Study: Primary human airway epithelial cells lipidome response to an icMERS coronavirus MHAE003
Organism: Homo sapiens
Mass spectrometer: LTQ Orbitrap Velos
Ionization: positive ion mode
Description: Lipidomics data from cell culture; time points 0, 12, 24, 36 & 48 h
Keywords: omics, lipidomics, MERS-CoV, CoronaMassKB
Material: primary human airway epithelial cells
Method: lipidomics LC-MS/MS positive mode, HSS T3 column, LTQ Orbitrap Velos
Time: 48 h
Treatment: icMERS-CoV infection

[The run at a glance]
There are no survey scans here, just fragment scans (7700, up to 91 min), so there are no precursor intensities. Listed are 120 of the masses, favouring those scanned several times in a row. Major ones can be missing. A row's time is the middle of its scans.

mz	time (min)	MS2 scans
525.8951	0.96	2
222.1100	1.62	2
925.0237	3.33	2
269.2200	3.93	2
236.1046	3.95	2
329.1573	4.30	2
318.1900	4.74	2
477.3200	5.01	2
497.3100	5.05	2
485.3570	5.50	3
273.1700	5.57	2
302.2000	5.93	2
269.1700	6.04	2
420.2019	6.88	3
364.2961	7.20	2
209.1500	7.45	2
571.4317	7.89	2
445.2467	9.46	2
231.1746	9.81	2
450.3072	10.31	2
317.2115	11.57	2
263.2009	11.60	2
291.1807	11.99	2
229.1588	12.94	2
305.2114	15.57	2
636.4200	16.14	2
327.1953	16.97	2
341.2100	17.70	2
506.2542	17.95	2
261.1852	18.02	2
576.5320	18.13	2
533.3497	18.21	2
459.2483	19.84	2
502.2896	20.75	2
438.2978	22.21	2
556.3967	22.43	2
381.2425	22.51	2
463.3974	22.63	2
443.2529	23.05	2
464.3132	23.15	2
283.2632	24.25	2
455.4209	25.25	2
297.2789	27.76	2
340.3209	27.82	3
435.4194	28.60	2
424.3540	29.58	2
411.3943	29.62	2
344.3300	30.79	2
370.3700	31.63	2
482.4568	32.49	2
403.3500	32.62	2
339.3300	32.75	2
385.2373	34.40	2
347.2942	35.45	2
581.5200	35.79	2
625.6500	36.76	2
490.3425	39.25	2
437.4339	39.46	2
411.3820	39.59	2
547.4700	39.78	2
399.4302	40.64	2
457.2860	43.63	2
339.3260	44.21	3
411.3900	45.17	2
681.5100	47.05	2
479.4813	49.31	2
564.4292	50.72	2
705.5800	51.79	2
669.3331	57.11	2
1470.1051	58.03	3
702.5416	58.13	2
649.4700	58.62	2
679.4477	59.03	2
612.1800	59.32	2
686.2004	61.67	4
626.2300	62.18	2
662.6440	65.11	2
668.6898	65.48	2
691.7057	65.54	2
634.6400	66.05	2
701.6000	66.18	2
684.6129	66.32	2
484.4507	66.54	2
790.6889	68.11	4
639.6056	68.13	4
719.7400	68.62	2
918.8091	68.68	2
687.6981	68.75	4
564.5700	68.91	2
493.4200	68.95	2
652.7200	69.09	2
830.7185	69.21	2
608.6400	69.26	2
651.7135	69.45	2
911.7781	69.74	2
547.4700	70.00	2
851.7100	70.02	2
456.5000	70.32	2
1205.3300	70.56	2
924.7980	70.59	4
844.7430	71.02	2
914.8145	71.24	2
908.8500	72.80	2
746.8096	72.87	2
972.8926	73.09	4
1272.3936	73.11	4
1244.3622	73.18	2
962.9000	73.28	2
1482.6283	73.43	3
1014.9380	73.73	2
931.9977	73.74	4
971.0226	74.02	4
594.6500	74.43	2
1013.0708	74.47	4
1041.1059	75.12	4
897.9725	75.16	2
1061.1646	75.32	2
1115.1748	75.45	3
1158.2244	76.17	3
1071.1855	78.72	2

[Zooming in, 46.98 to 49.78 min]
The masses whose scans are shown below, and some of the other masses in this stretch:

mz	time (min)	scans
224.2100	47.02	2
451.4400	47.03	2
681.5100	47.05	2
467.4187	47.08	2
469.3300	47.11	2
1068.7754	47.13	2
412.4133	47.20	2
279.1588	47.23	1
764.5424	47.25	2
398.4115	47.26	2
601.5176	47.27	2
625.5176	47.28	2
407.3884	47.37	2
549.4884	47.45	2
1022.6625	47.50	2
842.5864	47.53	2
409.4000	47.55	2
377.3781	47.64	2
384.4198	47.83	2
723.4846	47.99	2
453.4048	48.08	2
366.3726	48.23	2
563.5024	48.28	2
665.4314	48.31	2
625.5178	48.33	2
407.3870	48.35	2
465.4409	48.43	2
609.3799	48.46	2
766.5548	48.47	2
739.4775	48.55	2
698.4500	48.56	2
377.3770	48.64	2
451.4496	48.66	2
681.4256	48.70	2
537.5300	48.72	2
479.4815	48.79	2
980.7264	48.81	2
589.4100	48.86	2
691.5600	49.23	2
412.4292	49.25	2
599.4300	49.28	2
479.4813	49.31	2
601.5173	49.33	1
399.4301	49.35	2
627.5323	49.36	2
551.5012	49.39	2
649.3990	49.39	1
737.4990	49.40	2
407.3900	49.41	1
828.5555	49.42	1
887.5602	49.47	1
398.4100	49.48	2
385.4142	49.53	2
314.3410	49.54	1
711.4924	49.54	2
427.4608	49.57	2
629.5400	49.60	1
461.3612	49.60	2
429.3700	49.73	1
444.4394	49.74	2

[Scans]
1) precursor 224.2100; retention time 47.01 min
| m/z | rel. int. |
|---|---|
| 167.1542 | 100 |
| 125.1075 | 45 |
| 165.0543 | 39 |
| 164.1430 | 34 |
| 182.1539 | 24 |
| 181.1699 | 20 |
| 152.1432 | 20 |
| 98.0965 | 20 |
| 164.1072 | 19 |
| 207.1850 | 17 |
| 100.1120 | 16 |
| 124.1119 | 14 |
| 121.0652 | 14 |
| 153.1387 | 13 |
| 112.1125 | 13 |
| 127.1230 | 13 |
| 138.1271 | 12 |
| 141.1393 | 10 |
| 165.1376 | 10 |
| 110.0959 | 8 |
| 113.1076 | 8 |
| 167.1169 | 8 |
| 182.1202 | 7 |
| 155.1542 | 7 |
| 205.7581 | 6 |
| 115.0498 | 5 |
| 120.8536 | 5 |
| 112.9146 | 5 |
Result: Tentative composition C13H26N3+. This spectrum alone may not be enough to confirm it. Confidence 0.79.
Peak assignments:
98.0965 C6H12N+
100.1120 C6H14N+
110.0959 C7H12N+
112.1125 C7H14N+
113.1076 C6H13N2+
124.1119 C8H14N+
125.1075 C7H13N2+
127.1230 C7H15N2+
138.1271 C9H16N+
141.1393 C8H17N2+
152.1432 C10H18N+
153.1387 C9H17N2+
155.1542 C9H19N2+
164.1430 C11H18N+
165.1376 C10H17N2+
167.1542 C10H19N2+
181.1699 C11H21N2+
207.1850 C13H23N2+

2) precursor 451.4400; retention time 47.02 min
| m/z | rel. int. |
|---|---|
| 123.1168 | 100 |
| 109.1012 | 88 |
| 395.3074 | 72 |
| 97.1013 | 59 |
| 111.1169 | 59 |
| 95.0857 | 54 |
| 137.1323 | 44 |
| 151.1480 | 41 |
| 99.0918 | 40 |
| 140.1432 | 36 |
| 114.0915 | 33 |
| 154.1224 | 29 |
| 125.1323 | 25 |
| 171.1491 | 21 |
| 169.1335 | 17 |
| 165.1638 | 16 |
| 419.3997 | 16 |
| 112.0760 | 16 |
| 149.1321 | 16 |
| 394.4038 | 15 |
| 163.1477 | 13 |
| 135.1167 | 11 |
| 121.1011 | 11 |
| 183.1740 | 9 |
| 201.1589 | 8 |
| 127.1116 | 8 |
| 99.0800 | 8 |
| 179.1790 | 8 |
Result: Small ions: 165.1638 C12H21+, 163.1477 C12H19+, 151.1480 C11H19+, 149.1321 C11H17+, 140.1432 C9H18N+, 137.1323 C10H17+, 135.1167 C10H15+, 125.1323 C9H17+, 123.1168 C9H15+, 121.1011 C9H13+, 111.1169 C8H15+, 109.1012 C8H13+, 99.0918 C5H11N2+, 97.1013 C7H13+, 95.0857 C7H11+.

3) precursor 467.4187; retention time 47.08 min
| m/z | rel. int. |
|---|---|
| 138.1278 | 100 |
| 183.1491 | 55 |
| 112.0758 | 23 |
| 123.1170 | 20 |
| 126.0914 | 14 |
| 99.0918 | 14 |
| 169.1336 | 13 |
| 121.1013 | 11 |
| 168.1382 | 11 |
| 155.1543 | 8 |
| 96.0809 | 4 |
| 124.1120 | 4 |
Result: Likely formula C28H54N2O3 ([M+H]+, ion C28H55N2O3+). Confidence 0.86. Likely class: Fatty Acyls.
Peak assignments:
96.0809 C6H10N+
99.0918 C5H11N2+
112.0758 C6H10NO+
121.1013 C9H13+
123.1170 C9H15+
124.1120 C8H14N+
126.0914 C7H12NO+
138.1278 C9H16N+
155.1543 C9H19N2+
168.1382 C10H18NO+
169.1336 C9H17N2O+
183.1491 C10H19N2O+

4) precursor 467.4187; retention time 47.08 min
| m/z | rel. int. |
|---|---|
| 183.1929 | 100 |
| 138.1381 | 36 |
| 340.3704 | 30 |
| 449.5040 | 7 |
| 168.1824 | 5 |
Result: Ion formula C28H55N2O3+; adduct and structure open. This scan alone may not settle the call. Some main peaks are unassigned, so the spectrum may be mixed.

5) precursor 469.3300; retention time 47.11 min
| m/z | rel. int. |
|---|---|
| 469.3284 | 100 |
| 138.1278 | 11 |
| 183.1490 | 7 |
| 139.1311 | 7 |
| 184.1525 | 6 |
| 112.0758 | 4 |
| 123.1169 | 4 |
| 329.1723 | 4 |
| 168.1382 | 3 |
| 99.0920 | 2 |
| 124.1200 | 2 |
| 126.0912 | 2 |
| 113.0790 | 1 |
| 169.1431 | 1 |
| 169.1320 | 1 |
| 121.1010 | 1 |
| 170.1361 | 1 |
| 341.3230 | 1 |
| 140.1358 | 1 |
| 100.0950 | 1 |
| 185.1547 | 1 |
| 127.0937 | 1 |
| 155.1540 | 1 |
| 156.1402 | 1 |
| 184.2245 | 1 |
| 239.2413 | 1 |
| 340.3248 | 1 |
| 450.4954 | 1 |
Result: Tentative composition C28H46NaO4+. Another ion of the same compound would help confirm this.

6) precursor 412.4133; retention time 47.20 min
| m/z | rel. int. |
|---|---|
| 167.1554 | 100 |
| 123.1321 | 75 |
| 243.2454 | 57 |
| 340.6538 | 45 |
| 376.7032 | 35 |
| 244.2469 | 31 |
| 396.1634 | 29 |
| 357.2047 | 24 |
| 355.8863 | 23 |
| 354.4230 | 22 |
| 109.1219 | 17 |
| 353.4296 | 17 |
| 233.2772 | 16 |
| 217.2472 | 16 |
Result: Ion formula C26H54NO2+; adduct and structure open. This scan alone may not settle the call. Some main peaks are unassigned, so the spectrum may be mixed.

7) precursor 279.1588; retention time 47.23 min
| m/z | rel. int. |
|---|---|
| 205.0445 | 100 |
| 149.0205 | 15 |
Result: Tentative composition C16H23O4+. Some main peaks are unassigned, so the spectrum may be mixed.

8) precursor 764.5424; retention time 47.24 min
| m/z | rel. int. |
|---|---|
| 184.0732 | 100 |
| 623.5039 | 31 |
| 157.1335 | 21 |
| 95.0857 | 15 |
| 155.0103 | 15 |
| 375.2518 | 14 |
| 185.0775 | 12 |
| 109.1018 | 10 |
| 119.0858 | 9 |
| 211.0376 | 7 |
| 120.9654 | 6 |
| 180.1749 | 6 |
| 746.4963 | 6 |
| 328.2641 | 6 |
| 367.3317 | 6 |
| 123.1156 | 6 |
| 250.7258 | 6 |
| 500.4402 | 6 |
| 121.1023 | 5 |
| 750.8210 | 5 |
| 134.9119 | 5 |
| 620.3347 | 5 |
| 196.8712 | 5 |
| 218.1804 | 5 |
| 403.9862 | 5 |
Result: Tentative composition C40H79NO10P+. This scan alone may not settle the call. Confidence 0.72.
Peak assignments:
95.0857 C7H11+
109.1018 C8H13+
119.0858 C9H11+
121.1023 C9H13+
155.0103 C3H8O5P+
180.1749 C12H22N+
184.0732 C5H15NO4P+
328.2641 C22H34NO+
375.2518 C23H35O4+
623.5039 C34H72O7P+

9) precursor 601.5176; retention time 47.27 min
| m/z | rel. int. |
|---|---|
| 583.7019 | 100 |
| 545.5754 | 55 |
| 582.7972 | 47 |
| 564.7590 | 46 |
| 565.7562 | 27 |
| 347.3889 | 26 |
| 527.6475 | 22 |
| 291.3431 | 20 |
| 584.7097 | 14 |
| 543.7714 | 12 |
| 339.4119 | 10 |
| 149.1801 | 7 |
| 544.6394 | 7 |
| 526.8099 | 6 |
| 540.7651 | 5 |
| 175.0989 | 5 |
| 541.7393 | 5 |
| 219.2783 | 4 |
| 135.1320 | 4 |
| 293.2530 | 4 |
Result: Ion formula C39H69O4+; adduct and structure open. This scan alone may not settle the call. Some main peaks are unassigned, so the spectrum may be mixed.

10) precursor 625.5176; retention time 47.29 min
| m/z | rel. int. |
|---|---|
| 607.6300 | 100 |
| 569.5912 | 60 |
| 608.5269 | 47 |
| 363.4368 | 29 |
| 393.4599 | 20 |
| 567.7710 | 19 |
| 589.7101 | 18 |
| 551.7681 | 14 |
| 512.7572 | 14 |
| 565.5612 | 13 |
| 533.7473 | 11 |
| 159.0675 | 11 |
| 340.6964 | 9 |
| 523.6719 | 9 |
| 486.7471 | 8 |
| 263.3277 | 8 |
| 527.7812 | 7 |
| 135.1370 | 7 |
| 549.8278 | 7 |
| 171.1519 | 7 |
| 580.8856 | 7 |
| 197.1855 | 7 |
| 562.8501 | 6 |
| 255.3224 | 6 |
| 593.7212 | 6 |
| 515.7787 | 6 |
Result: Ion formula C41H69O4+; adduct and structure open. This scan alone may not settle the call. Some main peaks are unassigned, so the spectrum may be mixed.

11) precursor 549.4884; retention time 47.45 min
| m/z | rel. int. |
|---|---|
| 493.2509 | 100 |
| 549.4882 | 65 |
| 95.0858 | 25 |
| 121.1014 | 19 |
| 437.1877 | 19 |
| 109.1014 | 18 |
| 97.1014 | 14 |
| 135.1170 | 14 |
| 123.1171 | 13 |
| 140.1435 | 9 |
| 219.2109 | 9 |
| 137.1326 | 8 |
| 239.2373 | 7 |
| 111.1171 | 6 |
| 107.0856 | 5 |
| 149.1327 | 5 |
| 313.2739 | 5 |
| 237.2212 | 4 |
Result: Tentative composition C35H65O4+.

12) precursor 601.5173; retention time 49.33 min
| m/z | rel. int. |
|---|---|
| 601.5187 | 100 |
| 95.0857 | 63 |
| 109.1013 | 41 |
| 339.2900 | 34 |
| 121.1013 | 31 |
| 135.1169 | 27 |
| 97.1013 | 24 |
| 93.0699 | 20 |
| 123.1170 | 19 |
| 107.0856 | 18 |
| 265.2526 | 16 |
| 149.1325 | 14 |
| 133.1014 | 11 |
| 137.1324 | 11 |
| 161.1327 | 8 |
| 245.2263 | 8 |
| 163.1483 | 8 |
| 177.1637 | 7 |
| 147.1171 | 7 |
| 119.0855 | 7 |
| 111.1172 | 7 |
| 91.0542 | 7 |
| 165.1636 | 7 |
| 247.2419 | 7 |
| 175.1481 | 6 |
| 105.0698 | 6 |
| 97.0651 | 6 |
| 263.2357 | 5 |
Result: Likely formula C39H70O5 ([M+H-H2O]+, ion C39H69O4+). Confidence 0.83.
Peak assignments:
91.0542 C7H7+
93.0699 C7H9+
95.0857 C7H11+
97.0651 C6H9O+
97.1013 C7H13+
105.0698 C8H9+
107.0856 C8H11+
109.1013 C8H13+
111.1172 C8H15+
119.0855 C9H11+
121.1013 C9H13+
123.1170 C9H15+
133.1014 C10H13+
135.1169 C10H15+
137.1324 C10H17+
147.1171 C11H15+
149.1325 C11H17+
161.1327 C12H17+
163.1483 C12H19+
165.1636 C12H21+
175.1481 C13H19+
177.1637 C13H21+
245.2263 C18H29+
247.2419 C18H31+
263.2357 C18H31O+
265.2526 C18H33O+
339.2900 C21H39O3+
601.5187 C39H69O4+ precursor

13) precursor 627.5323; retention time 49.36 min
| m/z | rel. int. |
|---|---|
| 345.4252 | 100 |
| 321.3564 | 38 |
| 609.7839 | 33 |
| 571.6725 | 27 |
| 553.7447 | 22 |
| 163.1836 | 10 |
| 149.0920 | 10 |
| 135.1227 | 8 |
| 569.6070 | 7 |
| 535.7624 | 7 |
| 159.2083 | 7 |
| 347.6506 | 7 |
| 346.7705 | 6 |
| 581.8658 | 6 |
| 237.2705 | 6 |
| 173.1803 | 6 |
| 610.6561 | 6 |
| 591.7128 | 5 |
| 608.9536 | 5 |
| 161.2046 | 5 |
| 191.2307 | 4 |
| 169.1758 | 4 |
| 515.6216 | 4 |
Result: Ion formula C41H71O4+; adduct and structure open. This scan alone may not settle the call.

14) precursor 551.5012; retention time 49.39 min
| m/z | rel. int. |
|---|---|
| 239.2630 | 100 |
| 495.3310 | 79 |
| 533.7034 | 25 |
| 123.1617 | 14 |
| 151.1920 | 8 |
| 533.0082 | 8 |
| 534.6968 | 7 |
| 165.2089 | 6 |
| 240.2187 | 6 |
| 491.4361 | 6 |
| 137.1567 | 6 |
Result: Ion formula C35H67O4+; adduct and structure open. This scan alone may not settle the call.

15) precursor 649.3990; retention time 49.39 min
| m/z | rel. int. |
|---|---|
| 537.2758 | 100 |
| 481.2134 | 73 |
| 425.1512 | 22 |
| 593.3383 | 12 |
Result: Neutral losses: C4H8 to 593.3383. Tentative formulas, best first: C29H61O15+, score 0.20; C40H58O5P+, score 0.12.

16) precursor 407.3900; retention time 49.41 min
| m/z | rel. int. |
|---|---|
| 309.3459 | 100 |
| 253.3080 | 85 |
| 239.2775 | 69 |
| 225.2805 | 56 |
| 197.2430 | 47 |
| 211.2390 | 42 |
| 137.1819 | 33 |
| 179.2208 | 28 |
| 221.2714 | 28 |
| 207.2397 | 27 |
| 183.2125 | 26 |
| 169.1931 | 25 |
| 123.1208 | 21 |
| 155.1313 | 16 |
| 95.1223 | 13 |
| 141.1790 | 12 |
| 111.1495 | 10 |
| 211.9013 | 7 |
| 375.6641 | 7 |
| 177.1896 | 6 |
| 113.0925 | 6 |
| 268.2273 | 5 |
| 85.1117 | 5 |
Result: Tentative composition C27H51O2+. This scan alone may not settle the call. Some main peaks are unassigned, so the spectrum may be mixed.

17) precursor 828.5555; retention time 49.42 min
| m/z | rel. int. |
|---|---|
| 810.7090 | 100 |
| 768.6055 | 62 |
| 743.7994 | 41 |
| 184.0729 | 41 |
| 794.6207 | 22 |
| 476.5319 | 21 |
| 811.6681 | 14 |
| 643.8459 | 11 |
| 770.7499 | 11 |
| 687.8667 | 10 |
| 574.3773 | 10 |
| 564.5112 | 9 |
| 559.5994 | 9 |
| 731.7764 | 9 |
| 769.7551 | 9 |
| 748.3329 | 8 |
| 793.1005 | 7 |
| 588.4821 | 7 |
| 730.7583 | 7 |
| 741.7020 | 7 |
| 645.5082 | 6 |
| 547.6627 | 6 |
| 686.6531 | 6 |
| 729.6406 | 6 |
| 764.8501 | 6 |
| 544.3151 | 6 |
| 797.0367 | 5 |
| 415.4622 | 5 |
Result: Tentative composition C48H79NO8P+. Some main peaks are unassigned, so the spectrum may be mixed.

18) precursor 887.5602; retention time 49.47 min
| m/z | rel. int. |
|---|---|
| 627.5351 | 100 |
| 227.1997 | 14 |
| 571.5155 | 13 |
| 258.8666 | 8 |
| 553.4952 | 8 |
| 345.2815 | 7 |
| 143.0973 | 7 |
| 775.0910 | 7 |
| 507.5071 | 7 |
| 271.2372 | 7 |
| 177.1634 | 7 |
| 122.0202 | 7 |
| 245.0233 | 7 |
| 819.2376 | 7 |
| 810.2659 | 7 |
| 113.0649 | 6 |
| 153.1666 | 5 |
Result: Likely formula C47H83O13P ([M+H]+, ion C47H84O13P+). Confidence 0.78.
Peak assignments:
177.1634 C13H21+
227.1997 C14H27O2+
345.2815 C23H37O2+
553.4952 C38H65O2+
627.5351 C41H71O4+

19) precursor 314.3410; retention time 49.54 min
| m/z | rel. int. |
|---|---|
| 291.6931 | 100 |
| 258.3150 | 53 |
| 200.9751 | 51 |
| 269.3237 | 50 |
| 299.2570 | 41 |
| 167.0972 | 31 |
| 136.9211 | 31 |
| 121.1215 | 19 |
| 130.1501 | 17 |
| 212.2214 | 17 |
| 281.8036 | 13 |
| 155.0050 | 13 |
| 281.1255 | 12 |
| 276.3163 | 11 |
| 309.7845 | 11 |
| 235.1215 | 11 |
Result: Tentative composition C20H44NO+. This scan alone may not settle the call. Some main peaks are unassigned, so the spectrum may be mixed.

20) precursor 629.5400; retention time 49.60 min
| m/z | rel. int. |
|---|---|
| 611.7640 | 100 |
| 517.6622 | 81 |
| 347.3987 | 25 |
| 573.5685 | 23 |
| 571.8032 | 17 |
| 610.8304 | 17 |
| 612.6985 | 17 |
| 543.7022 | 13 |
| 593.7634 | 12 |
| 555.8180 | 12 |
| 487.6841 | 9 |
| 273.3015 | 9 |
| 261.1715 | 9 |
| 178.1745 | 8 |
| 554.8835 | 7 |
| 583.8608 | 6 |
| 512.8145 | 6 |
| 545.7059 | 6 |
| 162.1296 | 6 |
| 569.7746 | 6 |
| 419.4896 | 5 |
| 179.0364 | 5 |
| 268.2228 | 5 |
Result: Tentative composition C41H71O4+. What was isolated is the M+2 isotope of that ion.

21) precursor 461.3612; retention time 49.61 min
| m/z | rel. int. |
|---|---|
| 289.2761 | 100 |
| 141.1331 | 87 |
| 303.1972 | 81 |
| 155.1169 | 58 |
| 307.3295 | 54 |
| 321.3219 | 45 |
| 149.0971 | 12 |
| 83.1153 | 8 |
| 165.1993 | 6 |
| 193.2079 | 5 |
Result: Ion formula C29H49O4+; adduct and structure open. This scan alone may not settle the call. Some main peaks are unassigned, so the spectrum may be mixed.

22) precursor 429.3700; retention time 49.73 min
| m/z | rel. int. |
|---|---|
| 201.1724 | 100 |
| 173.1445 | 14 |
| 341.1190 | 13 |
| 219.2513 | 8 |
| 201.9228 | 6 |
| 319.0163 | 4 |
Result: Tentative composition C29H49O2+. This scan alone may not settle the call.

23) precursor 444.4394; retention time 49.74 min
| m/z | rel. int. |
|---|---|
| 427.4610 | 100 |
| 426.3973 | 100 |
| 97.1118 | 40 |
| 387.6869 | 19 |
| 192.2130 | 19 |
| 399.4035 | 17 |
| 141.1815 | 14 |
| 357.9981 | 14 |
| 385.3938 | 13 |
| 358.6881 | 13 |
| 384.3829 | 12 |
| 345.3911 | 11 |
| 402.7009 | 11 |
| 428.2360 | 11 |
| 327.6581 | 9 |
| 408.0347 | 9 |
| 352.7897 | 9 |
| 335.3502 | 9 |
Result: Tentative composition C27H58NO3+. This scan alone may not settle the call. Some main peaks are unassigned, so the spectrum may be mixed.

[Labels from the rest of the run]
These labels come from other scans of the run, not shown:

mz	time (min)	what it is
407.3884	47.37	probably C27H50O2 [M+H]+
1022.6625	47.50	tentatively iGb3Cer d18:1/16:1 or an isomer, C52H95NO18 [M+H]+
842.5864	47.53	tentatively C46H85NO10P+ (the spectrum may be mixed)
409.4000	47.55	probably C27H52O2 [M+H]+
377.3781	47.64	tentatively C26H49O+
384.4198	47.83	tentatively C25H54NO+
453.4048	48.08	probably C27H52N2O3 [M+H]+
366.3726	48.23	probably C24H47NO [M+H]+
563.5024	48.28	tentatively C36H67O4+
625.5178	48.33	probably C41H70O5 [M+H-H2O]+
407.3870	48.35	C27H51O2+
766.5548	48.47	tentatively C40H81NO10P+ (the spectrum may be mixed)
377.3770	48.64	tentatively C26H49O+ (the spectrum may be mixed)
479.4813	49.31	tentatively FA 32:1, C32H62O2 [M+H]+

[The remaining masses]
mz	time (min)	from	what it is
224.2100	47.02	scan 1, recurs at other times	tentatively C13H26N3+ (perhaps background, or a peak's tail)
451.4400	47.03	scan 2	unknown
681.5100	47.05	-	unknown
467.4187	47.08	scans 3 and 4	probably C28H54N2O3 [M+H]+
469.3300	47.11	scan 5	tentatively C28H46NaO4+
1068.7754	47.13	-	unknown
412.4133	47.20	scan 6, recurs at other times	probably C26H54NO2+ (the spectrum may be mixed) (perhaps background, or a peak's tail)
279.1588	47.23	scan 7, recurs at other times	tentatively C16H23O4+ (the spectrum may be mixed) (perhaps background, or a peak's tail)
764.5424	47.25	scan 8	tentatively C40H79NO10P+
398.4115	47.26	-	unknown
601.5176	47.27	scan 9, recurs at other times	probably C39H69O4+ (the spectrum may be mixed) (perhaps background, or a peak's tail)
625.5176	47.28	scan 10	probably C41H69O4+ (the spectrum may be mixed)
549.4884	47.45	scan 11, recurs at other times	tentatively C35H65O4+ (perhaps background, or a peak's tail)
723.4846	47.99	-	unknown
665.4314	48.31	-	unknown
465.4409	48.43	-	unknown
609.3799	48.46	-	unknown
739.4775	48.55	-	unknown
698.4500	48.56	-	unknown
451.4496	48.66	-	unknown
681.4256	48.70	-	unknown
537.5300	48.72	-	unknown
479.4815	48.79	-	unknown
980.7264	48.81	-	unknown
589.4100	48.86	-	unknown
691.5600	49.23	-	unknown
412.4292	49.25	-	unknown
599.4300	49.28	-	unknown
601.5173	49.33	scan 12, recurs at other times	probably C39H70O5 [M+H-H2O]+ (perhaps background, or a peak's tail)
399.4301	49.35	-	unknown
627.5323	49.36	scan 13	probably C41H71O4+
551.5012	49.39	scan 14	probably C35H67O4+
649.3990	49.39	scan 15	unknown
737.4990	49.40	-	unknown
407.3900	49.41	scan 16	tentatively C27H51O2+ (the spectrum may be mixed)
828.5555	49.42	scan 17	tentatively C48H79NO8P+ (the spectrum may be mixed)
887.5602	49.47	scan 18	probably C47H83O13P [M+H]+
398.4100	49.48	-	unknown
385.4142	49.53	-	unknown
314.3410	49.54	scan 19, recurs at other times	tentatively C20H44NO+ (the spectrum may be mixed) (perhaps background, or a peak's tail)
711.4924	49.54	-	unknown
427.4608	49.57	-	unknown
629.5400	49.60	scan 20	perhaps an isotope peak of C41H71O4+
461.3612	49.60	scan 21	probably C29H49O4+ (the spectrum may be mixed)
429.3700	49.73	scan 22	tentatively C29H49O2+
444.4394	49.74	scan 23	tentatively C27H58NO3+ (the spectrum may be mixed)